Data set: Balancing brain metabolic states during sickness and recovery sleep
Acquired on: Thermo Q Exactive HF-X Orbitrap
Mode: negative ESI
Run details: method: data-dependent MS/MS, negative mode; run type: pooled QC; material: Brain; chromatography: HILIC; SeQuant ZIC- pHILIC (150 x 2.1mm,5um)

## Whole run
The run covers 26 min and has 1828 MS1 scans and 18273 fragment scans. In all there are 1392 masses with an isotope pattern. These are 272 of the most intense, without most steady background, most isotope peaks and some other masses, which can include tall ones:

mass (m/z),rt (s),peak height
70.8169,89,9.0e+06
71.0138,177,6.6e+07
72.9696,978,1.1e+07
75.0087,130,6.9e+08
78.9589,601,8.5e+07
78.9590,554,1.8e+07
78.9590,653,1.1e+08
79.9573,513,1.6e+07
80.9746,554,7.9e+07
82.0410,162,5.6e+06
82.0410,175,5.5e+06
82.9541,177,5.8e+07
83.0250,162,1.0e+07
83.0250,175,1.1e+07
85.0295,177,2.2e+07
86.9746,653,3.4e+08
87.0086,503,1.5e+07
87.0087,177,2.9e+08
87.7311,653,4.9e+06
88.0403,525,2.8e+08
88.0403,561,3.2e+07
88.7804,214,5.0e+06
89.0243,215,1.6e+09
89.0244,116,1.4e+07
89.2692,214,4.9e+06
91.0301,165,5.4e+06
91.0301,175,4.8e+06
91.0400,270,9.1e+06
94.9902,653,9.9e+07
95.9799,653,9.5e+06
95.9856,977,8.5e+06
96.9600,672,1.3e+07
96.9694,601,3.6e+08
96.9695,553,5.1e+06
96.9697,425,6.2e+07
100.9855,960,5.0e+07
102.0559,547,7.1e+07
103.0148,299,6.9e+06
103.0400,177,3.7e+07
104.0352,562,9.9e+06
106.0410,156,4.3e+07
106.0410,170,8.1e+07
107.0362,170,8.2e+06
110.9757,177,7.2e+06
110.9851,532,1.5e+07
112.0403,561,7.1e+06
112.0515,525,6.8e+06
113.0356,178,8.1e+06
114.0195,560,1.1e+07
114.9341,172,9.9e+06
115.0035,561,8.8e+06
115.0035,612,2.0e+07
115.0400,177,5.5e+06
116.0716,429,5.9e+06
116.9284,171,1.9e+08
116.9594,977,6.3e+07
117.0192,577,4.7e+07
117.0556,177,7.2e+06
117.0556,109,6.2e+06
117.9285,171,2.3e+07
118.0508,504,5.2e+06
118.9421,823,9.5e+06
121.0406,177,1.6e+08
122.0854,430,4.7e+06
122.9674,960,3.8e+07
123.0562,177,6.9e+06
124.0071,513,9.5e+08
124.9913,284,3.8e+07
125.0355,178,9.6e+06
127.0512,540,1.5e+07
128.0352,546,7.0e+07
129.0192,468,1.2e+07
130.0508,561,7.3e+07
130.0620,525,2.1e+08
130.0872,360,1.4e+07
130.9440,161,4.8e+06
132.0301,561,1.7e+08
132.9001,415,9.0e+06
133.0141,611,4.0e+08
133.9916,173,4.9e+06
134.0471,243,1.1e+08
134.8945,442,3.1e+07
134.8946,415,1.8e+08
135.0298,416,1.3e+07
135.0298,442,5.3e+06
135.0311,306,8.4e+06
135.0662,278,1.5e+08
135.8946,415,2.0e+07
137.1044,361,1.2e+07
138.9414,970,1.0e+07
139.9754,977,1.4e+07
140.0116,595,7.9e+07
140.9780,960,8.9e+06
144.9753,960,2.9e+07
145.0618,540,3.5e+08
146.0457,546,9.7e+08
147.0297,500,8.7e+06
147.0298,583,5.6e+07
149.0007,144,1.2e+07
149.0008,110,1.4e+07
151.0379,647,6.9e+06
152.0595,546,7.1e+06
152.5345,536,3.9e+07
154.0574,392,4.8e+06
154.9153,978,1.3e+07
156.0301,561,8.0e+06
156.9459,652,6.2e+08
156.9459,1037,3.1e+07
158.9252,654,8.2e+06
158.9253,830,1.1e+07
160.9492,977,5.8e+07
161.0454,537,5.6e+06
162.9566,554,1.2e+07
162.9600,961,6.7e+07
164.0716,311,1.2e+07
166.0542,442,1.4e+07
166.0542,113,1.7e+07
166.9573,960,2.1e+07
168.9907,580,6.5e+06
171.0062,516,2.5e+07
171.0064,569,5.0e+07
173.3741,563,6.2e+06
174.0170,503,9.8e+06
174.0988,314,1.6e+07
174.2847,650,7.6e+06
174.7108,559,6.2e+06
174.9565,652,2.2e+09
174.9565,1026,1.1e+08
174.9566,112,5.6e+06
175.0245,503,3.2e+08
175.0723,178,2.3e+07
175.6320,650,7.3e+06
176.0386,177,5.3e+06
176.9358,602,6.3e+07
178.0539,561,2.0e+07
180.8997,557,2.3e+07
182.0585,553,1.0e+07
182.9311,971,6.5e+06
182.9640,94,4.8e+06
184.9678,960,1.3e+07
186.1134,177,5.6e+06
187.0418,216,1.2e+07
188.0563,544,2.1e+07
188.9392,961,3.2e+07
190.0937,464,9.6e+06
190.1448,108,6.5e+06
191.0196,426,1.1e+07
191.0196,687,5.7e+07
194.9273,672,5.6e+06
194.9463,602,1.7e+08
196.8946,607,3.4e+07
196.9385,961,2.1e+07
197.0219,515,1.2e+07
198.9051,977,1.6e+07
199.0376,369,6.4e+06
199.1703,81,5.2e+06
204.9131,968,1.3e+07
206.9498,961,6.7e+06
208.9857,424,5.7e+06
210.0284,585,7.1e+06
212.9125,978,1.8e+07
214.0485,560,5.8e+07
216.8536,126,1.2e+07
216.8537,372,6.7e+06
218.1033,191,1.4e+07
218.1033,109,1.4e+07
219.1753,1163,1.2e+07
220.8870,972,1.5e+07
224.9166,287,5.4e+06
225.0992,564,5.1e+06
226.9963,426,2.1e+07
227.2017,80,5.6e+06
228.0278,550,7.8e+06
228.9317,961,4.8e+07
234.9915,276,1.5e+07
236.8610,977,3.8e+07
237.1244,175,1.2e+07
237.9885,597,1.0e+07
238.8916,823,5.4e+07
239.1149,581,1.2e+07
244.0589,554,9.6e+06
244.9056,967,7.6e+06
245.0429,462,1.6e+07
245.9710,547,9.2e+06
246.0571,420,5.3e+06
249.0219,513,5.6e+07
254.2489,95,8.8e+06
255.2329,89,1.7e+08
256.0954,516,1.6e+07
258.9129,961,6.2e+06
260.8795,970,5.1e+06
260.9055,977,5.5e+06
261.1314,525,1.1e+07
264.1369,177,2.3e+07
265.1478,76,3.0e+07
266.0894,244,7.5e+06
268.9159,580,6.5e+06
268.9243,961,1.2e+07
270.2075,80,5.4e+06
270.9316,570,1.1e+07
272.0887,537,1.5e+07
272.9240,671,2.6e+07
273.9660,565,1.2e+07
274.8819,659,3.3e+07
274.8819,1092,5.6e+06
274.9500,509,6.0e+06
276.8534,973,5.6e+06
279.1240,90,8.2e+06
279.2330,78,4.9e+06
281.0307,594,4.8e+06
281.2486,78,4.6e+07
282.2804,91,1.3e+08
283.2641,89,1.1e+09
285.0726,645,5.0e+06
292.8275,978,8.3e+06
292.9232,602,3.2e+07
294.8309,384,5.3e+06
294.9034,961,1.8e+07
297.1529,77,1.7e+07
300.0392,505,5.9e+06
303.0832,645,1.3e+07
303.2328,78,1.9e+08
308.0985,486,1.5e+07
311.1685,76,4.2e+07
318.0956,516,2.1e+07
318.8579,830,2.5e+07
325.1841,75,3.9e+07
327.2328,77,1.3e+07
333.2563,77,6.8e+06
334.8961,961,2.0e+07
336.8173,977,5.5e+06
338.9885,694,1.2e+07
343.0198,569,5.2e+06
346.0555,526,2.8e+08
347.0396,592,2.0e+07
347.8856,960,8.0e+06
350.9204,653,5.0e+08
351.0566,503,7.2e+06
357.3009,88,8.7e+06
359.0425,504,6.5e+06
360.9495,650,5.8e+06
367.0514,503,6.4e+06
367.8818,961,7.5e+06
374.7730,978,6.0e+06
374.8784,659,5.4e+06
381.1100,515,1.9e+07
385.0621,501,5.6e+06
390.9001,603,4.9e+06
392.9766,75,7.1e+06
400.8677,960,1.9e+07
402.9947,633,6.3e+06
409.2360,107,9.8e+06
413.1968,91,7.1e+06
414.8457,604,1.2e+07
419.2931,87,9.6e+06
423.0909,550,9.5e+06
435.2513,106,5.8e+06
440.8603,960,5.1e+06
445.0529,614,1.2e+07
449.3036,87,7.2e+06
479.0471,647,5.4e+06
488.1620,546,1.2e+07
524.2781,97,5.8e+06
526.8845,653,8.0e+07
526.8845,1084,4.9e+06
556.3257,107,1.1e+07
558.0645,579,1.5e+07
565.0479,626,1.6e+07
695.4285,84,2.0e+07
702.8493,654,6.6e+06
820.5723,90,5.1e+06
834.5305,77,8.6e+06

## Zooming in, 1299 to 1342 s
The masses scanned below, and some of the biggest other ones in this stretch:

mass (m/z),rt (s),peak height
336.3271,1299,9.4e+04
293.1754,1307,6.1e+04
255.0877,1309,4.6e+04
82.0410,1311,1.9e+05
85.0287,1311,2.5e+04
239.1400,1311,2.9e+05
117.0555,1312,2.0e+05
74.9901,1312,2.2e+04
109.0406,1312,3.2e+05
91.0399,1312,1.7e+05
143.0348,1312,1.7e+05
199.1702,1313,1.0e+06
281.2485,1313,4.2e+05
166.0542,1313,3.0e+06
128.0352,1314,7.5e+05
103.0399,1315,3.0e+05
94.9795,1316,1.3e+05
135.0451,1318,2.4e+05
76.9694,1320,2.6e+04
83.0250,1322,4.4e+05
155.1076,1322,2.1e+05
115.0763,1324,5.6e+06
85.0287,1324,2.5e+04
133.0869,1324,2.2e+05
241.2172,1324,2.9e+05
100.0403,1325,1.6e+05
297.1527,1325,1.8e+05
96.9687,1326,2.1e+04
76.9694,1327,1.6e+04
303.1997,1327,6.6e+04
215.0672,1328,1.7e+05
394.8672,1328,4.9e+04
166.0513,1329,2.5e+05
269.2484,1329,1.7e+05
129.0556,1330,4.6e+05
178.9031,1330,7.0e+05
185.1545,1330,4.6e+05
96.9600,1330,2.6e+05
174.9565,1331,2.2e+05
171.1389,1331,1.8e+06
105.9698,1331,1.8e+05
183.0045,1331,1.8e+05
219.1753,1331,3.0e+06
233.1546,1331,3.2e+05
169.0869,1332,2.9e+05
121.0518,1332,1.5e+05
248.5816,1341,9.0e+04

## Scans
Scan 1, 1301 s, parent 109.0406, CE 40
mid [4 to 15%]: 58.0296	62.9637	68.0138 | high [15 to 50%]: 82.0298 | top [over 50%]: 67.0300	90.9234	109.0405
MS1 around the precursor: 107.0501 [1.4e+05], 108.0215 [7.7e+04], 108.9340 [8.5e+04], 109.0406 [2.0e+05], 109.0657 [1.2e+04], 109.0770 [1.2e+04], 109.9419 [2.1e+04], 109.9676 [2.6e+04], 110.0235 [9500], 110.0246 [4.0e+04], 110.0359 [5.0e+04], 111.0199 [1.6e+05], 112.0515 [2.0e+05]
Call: Ion C5H5N2O-, likely [M-H]- of C5H6N2O; structure open.
Peaks: 67.0300 C3H3N2- (C2H2O lost) | 68.0138 C3H2NO- (C2H3N lost) | 82.0298 C4H4NO- (HCN lost) | 109.0405 precursor

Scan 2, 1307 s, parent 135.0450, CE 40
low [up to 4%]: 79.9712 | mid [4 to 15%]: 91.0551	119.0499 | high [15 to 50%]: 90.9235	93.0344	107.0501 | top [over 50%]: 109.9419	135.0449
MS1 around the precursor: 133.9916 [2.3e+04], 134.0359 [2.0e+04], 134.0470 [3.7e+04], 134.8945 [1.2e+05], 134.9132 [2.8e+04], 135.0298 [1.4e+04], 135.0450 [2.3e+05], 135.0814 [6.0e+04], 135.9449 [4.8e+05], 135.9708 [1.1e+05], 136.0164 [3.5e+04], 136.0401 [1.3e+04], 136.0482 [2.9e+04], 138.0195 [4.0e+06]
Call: Ion C8H7O2-, likely [M-H]- of C8H8O2; structure open.

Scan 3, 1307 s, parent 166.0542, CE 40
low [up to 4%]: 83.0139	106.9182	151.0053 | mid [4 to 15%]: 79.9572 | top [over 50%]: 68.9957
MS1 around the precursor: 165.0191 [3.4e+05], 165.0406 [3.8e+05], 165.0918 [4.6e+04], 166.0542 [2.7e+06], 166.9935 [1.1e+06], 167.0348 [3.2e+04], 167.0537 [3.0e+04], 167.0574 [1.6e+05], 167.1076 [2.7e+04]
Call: Best ion formula, uncertain: C5H12NO3S-. A better scan would help confirm this. Some main peaks are unassigned, so the spectrum may be mixed.

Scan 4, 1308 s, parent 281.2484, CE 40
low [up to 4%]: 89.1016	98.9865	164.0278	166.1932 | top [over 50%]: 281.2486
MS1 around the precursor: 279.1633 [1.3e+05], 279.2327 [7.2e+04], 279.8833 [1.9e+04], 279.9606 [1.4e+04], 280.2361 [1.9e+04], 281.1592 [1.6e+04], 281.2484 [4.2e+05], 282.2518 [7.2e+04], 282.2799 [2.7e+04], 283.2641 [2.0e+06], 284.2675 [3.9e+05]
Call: Ion formula C18H33O2-; adduct and structure open.

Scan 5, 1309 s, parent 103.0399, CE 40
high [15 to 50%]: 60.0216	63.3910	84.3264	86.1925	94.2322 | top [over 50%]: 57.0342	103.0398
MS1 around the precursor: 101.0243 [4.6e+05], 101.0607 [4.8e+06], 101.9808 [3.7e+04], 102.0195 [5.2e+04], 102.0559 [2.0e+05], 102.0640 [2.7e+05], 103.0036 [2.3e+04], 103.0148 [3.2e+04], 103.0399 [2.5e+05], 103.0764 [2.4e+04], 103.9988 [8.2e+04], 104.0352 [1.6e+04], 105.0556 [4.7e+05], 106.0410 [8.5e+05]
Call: Ion formula C4H7O3-; adduct and structure open. A better scan would help confirm this.
Peaks: 57.0342 C3H5O- (CH2O2 lost) | 103.0398 precursor

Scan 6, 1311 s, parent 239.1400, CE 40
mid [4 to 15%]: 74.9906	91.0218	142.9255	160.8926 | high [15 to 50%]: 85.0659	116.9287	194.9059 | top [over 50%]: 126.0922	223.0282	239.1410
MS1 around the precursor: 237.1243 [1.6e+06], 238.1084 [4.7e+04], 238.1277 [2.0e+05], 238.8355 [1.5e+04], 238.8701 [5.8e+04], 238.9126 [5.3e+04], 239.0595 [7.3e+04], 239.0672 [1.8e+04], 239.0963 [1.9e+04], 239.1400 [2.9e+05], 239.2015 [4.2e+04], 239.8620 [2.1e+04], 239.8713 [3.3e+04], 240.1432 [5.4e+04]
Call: Unassigned. The spectrum may be mixed.

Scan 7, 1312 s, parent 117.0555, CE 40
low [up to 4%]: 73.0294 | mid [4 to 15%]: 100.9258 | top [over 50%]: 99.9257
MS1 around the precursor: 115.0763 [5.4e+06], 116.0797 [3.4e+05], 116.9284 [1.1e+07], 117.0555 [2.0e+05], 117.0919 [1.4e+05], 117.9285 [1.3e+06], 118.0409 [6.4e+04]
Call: Best ion formula, uncertain: C5H9O3-. Another ion of the same compound would help confirm this. The spectrum may be mixed.

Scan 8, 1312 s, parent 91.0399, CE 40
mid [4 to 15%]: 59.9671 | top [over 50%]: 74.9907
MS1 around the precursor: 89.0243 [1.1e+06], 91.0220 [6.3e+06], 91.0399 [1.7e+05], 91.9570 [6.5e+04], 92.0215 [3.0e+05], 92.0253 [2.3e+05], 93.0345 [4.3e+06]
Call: Ion formula C3H7O3-; adduct and structure open. Another ion of the same compound would help confirm this. Some main peaks are unassigned, so the spectrum may be mixed. The spectrum may be mixed.

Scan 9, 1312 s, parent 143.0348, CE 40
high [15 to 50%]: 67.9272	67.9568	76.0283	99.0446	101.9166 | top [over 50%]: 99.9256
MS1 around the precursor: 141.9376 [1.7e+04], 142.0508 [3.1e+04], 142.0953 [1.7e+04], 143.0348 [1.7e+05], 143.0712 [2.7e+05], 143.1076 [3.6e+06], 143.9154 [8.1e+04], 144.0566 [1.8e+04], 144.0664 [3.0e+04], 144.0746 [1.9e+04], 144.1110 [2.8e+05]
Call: Ion formula C6H7O4-; adduct and structure open. The spectrum may be mixed.

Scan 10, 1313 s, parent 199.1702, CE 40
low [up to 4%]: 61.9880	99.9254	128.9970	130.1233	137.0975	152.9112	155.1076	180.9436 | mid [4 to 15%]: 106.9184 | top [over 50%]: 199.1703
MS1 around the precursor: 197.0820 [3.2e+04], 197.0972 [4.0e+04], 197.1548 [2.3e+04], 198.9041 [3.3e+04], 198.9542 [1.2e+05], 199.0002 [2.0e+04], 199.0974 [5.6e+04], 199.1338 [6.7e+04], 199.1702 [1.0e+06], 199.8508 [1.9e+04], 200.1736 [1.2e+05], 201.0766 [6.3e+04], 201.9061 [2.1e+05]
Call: Ion formula C12H23O2-; adduct and structure open.

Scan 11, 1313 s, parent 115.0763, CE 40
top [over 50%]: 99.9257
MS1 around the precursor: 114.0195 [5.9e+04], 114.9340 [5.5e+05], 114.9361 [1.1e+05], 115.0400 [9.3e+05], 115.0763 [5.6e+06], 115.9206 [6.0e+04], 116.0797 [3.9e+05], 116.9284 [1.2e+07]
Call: Best ion formula, uncertain: C6H11O2-. Some main peaks are unassigned, so the spectrum may be mixed.

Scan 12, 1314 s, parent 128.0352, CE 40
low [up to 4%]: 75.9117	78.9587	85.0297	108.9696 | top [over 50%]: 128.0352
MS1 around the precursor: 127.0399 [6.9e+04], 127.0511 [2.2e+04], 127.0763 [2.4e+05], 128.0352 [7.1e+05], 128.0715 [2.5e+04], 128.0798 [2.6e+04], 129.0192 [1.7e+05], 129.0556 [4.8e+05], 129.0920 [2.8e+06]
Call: Ion formula C5H6NO3-; adduct and structure open.

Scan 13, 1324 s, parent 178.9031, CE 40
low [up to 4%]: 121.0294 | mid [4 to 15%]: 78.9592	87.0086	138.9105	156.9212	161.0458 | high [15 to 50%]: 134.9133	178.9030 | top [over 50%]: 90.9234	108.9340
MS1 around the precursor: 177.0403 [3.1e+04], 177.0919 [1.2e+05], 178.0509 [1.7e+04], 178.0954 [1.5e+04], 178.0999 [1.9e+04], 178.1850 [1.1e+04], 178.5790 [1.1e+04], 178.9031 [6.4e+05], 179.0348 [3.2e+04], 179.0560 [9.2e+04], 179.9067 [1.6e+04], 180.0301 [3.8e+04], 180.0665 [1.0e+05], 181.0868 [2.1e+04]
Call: Likely inorganic or metal-containing ion.

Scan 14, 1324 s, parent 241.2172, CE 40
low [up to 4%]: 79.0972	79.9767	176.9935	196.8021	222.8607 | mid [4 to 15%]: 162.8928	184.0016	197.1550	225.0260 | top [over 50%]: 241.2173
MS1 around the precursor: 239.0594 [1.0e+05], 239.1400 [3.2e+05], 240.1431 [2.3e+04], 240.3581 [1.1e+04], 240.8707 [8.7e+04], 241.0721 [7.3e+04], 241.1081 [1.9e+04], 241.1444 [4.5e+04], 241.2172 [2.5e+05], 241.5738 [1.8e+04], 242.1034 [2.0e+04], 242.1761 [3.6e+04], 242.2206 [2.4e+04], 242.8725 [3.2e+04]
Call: Ion C15H29O2-, likely [M-H]- of C15H30O2; structure open.

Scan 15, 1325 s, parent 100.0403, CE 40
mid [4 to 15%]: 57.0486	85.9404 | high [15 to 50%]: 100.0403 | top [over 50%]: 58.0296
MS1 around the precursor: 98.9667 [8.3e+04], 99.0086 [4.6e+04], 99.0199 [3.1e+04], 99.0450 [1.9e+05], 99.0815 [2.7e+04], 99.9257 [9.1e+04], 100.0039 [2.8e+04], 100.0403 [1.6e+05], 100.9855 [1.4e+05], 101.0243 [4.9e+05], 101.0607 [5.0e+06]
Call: Ion C4H6NO2-, likely [M-H]- of C4H7NO2; structure open.
Possible structures for C4H7NO2 [M-H]- (probability): Diacetamide, CC(=O)NC(C)=O, p=0.35 | something else, p=0.65
Peaks: 58.0296 C2H4NO- (C2H2O lost) | 100.0403 precursor

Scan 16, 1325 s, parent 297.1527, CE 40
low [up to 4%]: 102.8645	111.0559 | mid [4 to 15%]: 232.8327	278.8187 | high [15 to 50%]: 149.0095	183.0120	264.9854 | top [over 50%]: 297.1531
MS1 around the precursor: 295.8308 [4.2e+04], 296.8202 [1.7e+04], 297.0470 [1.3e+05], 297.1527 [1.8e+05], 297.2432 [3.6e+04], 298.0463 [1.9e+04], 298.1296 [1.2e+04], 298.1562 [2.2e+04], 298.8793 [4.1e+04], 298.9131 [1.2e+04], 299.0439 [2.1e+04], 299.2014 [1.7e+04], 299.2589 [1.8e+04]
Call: Best ion formula, uncertain: C16H25O3S-. This spectrum alone may not be enough to confirm it.

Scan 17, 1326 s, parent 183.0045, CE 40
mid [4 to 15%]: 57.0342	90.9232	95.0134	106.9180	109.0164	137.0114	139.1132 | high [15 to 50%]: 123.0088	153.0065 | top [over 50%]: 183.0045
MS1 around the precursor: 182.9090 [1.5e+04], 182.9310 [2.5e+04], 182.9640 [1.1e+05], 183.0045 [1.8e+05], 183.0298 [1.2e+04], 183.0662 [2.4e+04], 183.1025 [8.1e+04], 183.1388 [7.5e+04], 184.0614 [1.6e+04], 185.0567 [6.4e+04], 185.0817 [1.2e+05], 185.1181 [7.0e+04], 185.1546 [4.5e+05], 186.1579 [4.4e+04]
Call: Ion C6H3N2O5-, likely [M-H]- of C6H4N2O5; structure open. The spectrum may be mixed.

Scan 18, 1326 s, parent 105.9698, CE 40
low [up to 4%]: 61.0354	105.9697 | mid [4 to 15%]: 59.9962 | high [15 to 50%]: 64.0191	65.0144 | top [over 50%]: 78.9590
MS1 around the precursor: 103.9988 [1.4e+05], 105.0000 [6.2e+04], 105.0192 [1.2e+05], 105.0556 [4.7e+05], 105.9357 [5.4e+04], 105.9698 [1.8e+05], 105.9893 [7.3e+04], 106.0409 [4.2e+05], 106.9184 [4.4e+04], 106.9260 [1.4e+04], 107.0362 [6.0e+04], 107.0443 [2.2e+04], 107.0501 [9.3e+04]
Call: Losses from the precursor: HCN to 78.9590. The spectrum may be mixed.

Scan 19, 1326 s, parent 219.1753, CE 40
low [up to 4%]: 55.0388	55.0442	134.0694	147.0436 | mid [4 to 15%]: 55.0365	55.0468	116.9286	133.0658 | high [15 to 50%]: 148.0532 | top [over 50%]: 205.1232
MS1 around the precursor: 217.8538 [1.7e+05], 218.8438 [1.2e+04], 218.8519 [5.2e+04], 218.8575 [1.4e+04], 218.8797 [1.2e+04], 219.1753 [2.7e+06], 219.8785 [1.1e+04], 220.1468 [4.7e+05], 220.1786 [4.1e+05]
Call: Best ion formula, uncertain: C15H23O-. Some main peaks are unassigned, so the spectrum may be mixed.

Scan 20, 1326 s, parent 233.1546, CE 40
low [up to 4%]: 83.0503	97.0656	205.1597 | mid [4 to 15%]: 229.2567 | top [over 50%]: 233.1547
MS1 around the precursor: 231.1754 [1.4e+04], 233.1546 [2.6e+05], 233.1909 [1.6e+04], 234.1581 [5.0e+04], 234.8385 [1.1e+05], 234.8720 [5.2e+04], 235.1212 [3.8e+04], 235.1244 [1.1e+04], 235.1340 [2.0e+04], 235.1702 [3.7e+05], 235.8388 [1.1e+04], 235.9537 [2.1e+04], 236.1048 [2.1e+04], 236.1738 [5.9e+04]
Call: Ion formula C15H21O2-; adduct and structure open.
Peaks: 83.0503 C5H7O- | 97.0656 C6H9O- | 205.1597 C14H21O- (CO lost) | 233.1547 precursor

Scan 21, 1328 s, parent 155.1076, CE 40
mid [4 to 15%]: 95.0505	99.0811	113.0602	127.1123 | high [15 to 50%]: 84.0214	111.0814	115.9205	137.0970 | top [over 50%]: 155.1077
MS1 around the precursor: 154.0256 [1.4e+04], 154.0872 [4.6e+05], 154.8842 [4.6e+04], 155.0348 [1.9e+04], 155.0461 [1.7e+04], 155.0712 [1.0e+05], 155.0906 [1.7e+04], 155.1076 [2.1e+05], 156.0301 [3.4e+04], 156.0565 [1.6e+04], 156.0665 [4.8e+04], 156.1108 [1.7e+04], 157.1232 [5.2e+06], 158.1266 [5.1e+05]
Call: Ion C9H15O2-, likely [M-H]- of C9H16O2; structure open. Likely class: Fatty Acyls.
Possible structures for C9H16O2 [M-H]- (probability): 4-Hydroxynonenal, CCCCCC(O)C=CC=O, p=0.35 | something else, p=0.65
Peaks: 95.0505 C6H7O- (C3H8O lost) | 99.0811 C6H11O- (C3H4O lost) | 111.0814 C7H11O- (C2H4O lost) | 113.0602 C6H9O2- (C3H6 lost) | 127.1123 C8H15O- (CO lost) | 137.0970 C9H13O- (H2O lost) | 155.1077 precursor

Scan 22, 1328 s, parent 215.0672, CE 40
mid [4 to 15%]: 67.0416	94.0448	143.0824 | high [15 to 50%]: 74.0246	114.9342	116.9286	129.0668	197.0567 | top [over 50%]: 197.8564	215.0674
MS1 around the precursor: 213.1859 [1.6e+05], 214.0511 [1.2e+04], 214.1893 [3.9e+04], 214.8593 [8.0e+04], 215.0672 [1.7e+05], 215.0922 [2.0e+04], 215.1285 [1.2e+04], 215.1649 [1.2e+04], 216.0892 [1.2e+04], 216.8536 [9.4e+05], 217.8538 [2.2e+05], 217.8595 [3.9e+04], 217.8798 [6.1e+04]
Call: Losses from the precursor: H2O to 197.0567, C3H2O3 to 129.0668.

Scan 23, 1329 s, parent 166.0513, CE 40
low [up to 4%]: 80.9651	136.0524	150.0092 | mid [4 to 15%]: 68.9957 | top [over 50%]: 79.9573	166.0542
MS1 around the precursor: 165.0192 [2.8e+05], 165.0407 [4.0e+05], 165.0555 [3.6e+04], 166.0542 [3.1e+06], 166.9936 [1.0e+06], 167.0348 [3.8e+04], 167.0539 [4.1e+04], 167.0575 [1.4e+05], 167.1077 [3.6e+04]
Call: Ion C5H12NO3S-, likely [M-H]- of C5H13NO3S; structure open. Likely class: Organic sulfonic acids and derivatives.
Possible structures for C5H13NO3S [M-H]- (probability): 5-aminopentane-1-sulfonic acid, NCCCCCS(=O)(=O)O, p=0.05 | 2-(propylamino)ethanesulfonic acid, CCCNCCS(=O)(=O)O, p=0.05 | 2-methyl-1-(methylamino)propane-1-sulfonic acid, CNC(C(C)C)S(=O)(=O)O, p=0.04 | 3-amino-2-methylbutane-2-sulfonic acid, CC(N)C(C)(C)S(=O)(=O)O, p=0.04 | something else, p=0.82
Peaks: 80.9651 HO3S- (C5H11N lost) | 166.0542 precursor

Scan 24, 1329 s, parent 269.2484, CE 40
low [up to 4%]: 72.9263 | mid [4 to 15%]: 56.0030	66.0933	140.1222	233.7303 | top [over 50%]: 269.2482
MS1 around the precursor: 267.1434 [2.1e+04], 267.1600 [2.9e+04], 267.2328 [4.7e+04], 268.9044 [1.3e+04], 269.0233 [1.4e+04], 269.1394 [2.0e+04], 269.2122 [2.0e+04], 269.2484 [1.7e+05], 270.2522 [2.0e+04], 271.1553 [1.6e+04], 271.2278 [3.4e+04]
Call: Best ion formula, uncertain: C17H33O2-.

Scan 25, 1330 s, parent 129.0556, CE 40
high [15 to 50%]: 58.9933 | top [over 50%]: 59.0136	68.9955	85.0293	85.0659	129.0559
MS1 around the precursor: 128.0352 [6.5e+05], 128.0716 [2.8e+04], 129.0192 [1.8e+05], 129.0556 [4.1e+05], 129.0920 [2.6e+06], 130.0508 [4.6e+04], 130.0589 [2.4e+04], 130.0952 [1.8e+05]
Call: Ion formula C6H9O3-; adduct and structure open.
Peaks: 59.0136 C2H3O2- (C4H6O lost) | 85.0293 C4H5O2- (C2H4O lost) | 85.0659 C5H9O- (CO2 lost) | 129.0559 precursor

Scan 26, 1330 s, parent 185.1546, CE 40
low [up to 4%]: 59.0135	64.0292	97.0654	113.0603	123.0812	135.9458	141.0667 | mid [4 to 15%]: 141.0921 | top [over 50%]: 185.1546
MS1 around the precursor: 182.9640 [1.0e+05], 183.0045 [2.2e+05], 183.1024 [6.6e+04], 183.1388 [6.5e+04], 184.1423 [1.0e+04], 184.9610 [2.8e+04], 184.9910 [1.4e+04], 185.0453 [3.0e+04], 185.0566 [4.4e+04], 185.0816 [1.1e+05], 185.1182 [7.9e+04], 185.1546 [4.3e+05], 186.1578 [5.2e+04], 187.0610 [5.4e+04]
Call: Ion C11H21O2-, likely [M-H]- of C11H22O2; structure open.
Peaks: 59.0135 C2H3O2- | 97.0654 C6H9O- (C5H12O lost) | 113.0603 C6H9O2- (C5H12 lost) | 123.0812 C8H11O- | 141.0921 C8H13O2- (C3H8 lost) | 185.1546 precursor

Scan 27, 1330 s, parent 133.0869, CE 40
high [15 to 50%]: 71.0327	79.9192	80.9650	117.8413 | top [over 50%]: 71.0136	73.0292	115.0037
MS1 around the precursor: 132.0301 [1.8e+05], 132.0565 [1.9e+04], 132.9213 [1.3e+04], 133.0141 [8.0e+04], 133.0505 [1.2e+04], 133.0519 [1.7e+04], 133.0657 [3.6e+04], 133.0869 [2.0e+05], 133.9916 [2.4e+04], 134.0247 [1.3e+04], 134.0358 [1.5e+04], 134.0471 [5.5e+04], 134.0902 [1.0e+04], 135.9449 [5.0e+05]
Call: Ion formula C6H13O3-; adduct and structure open.

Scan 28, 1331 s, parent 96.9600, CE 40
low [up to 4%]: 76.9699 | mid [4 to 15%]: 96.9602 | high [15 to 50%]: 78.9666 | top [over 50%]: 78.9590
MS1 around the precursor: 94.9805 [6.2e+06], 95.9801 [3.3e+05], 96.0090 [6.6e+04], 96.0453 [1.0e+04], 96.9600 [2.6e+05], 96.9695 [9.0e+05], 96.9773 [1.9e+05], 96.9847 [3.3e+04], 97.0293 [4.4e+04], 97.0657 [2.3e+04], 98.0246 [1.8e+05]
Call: Likely inorganic or metal-containing ion. The spectrum may be mixed.

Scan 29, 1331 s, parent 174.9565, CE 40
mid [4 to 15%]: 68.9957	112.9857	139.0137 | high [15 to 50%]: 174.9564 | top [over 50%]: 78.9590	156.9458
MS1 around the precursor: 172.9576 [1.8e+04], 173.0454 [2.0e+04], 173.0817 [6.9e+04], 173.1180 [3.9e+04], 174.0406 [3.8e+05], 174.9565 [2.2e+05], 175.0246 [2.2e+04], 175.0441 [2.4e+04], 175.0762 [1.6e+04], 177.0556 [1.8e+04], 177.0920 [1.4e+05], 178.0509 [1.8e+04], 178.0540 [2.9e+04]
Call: [M-H]- of CH6O6P2; a weak lead is Medronic acid, O=P(O)(O)CP(=O)(O)O or something close to it. Likely class: Organic phosphonic acids and derivatives.
Possible structures for CH6O6P2 [M-H]- (probability): Medronic acid, O=P(O)(O)CP(=O)(O)O, p=0.46 | [hydroxy(hydroxymethyl)phosphoryl]phosphonic acid, O=P(O)(O)P(=O)(O)CO, p=0.04 | something else, p=0.50
Peaks: 78.9590 O3P- (CH5O3P lost) | 156.9458 CH3O5P2- (H2O lost) | 174.9564 precursor

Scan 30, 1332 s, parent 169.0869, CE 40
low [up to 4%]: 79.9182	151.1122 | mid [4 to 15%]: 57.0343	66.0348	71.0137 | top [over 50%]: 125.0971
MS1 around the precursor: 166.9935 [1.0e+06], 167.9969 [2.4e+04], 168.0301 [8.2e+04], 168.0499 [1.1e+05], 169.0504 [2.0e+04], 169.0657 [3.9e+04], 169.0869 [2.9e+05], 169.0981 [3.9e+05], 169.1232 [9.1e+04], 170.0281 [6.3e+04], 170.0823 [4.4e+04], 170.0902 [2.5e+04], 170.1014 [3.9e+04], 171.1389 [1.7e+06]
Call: Ion C9H13O3-, likely [M-H]- of C9H14O3; structure open.
Possible structures for C9H14O3 [M-H]- (probability): CC(=O)C1CC(C(=O)O)C1(C)C, p=0.07 | 2,2-dimethyl-4-oxocyclohexane-1-carboxylic acid, CC1(C)CC(=O)CCC1C(=O)O, p=0.07 | 3,3-dimethyl-4-oxocyclohexane-1-carboxylic acid, CC1(C)CC(C(=O)O)CCC1=O, p=0.05 | 2,2-dimethyl-5-oxocyclohexane-1-carboxylic acid, CC1(C)CCC(=O)CC1C(=O)O, p=0.04 | 1-methyl-2-oxabicyclo[2.2.2]octane-3-carboxylic acid, CC12CCC(CC1)C(C(=O)O)O2, p=0.03 | something else, p=0.74
Peaks: 57.0343 C3H5O- | 71.0137 C3H3O2- (C6H10O lost) | 125.0971 C8H13O- (CO2 lost)

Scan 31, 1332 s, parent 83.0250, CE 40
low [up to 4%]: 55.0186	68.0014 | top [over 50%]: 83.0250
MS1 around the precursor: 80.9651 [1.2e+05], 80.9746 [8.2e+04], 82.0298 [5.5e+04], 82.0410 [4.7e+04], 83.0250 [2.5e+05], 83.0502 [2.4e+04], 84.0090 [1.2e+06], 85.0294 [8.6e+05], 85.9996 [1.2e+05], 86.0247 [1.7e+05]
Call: Ion C3H3N2O-, likely [M-H]- of C3H4N2O; structure open.
Possible structures (probability): N-cyanoacetamide, CC(=O)NC#N as [M-H]-, p=0.07 | 2-hydroxyprop-1-ene-1-diazonium, CC(O)=C[N+]#N as [M-H]-, p=0.03 | N-isocyanoacetamide, [C-]#[N+]NC(C)=O as [M-H]-, p=0.03 | something else, p=0.87
Peaks: 68.0014 C2N2O-• | 83.0250 precursor

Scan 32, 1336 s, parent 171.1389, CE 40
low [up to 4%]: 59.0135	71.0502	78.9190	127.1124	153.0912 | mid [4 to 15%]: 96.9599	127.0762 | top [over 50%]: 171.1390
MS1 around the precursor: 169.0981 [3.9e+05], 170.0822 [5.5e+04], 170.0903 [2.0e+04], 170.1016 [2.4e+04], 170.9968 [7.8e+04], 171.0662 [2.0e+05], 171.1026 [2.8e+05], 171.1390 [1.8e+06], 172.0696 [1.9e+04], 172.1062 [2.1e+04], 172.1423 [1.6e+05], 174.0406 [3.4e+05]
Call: Ion C10H19O2-, likely [M-H]- of C10H20O2; structure open.
Peaks: 59.0135 C2H3O2- | 71.0502 C4H7O- | 127.0762 C7H11O2- (C3H8 lost) | 127.1124 C8H15O- (C2H4O lost) | 171.1390 precursor

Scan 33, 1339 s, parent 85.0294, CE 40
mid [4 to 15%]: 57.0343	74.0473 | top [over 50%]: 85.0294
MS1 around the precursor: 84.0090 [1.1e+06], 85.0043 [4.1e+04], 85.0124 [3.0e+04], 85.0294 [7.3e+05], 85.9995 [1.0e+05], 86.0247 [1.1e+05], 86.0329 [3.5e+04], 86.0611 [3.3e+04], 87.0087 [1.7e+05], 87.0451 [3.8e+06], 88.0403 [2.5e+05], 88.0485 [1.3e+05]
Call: Ion formula C4H5O2-; adduct and structure open. Another ion of the same compound would help confirm this.
Peaks: 57.0343 C3H5O- (CO lost) | 85.0294 precursor

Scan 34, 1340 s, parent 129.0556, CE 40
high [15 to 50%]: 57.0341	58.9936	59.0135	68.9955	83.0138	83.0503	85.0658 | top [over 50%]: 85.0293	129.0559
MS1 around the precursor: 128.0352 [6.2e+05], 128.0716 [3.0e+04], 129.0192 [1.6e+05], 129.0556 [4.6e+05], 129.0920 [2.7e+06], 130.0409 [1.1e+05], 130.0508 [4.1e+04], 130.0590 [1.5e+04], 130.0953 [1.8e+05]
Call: Ion formula C6H9O3-; adduct and structure open.
Peaks: 57.0341 C3H5O- (C3H4O2 lost) | 59.0135 C2H3O2- (C4H6O lost) | 83.0138 C4H3O2- (C2H6O lost) | 83.0503 C5H7O- (CH2O2 lost) | 85.0293 C4H5O2- (C2H4O lost) | 85.0658 C5H9O- (CO2 lost) | 129.0559 precursor

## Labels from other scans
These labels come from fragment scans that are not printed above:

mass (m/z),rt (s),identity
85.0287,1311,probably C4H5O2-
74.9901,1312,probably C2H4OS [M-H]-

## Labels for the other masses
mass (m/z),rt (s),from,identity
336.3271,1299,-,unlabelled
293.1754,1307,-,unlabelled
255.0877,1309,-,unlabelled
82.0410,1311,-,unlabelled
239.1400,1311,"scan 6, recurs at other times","unlabelled (perhaps background, or a peak's tail)"
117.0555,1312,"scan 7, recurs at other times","tentatively C5H9O3- (the spectrum may be mixed) (perhaps background, or a peak's tail)"
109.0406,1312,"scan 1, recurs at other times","probably C5H6N2O [M-H]- (perhaps background, or a peak's tail)"
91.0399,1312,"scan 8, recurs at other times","probably C3H7O3- (the spectrum may be mixed) (perhaps background, or a peak's tail)"
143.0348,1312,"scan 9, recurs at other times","probably C6H7O4- (the spectrum may be mixed) (perhaps background, or a peak's tail)"
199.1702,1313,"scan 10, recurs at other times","probably C12H23O2- (perhaps background, or a peak's tail)"
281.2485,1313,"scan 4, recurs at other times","probably C18H33O2- (perhaps background, or a peak's tail)"
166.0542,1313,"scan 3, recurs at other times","tentatively C5H12NO3S- (the spectrum may be mixed) (perhaps background, or a peak's tail)"
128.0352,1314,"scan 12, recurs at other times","probably C5H6NO3- (perhaps background, or a peak's tail)"
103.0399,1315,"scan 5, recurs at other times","probably C4H7O3- (perhaps background, or a peak's tail)"
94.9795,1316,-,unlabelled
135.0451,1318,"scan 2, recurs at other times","probably C8H8O2 [M-H]- (perhaps background, or a peak's tail)"
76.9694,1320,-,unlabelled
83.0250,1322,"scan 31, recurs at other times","probably C3H4N2O [M-H]- (perhaps background, or a peak's tail)"
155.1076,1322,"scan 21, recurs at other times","probably C9H16O2 [M-H]- (perhaps background, or a peak's tail)"
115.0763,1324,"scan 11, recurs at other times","tentatively C6H11O2- (the spectrum may be mixed) (perhaps background, or a peak's tail)"
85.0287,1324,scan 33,probably C4H5O2-
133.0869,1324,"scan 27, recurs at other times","probably C6H13O3- (perhaps background, or a peak's tail)"
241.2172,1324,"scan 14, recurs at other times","probably C15H30O2 [M-H]- (perhaps background, or a peak's tail)"
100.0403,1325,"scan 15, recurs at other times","probably C4H7NO2 [M-H]- (perhaps background, or a peak's tail)"
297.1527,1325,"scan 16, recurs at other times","tentatively C16H25O3S- (perhaps background, or a peak's tail)"
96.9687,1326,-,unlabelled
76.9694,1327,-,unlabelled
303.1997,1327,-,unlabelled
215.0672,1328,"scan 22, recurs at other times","unlabelled (perhaps background, or a peak's tail)"
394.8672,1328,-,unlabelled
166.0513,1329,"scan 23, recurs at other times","probably C5H13NO3S [M-H]- (perhaps background, or a peak's tail)"
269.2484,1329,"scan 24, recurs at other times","tentatively C17H33O2- (perhaps background, or a peak's tail)"
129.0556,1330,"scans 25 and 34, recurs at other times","C6H9O3- (perhaps background, or a peak's tail)"
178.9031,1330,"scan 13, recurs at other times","probably an inorganic or metal-containing ion (perhaps background, or a peak's tail)"
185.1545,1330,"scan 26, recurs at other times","probably C11H22O2 [M-H]- (perhaps background, or a peak's tail)"
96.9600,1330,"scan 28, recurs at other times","probably an inorganic or metal-containing ion (perhaps background, or a peak's tail)"
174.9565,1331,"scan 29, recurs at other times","tentatively Medronic acid or an isomer, CH6O6P2 [M-H]- (perhaps background, or a peak's tail)"
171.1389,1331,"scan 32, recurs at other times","probably C10H20O2 [M-H]- (perhaps background, or a peak's tail)"
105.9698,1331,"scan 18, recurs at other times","unlabelled (perhaps background, or a peak's tail)"
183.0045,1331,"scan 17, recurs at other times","probably C6H4N2O5 [M-H]- (the spectrum may be mixed) (perhaps background, or a peak's tail)"
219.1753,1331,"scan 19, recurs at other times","tentatively C15H23O- (the spectrum may be mixed) (perhaps background, or a peak's tail)"
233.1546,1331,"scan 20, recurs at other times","C15H21O2- (perhaps background, or a peak's tail)"
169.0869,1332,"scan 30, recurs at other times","probably C9H14O3 [M-H]- (perhaps background, or a peak's tail)"
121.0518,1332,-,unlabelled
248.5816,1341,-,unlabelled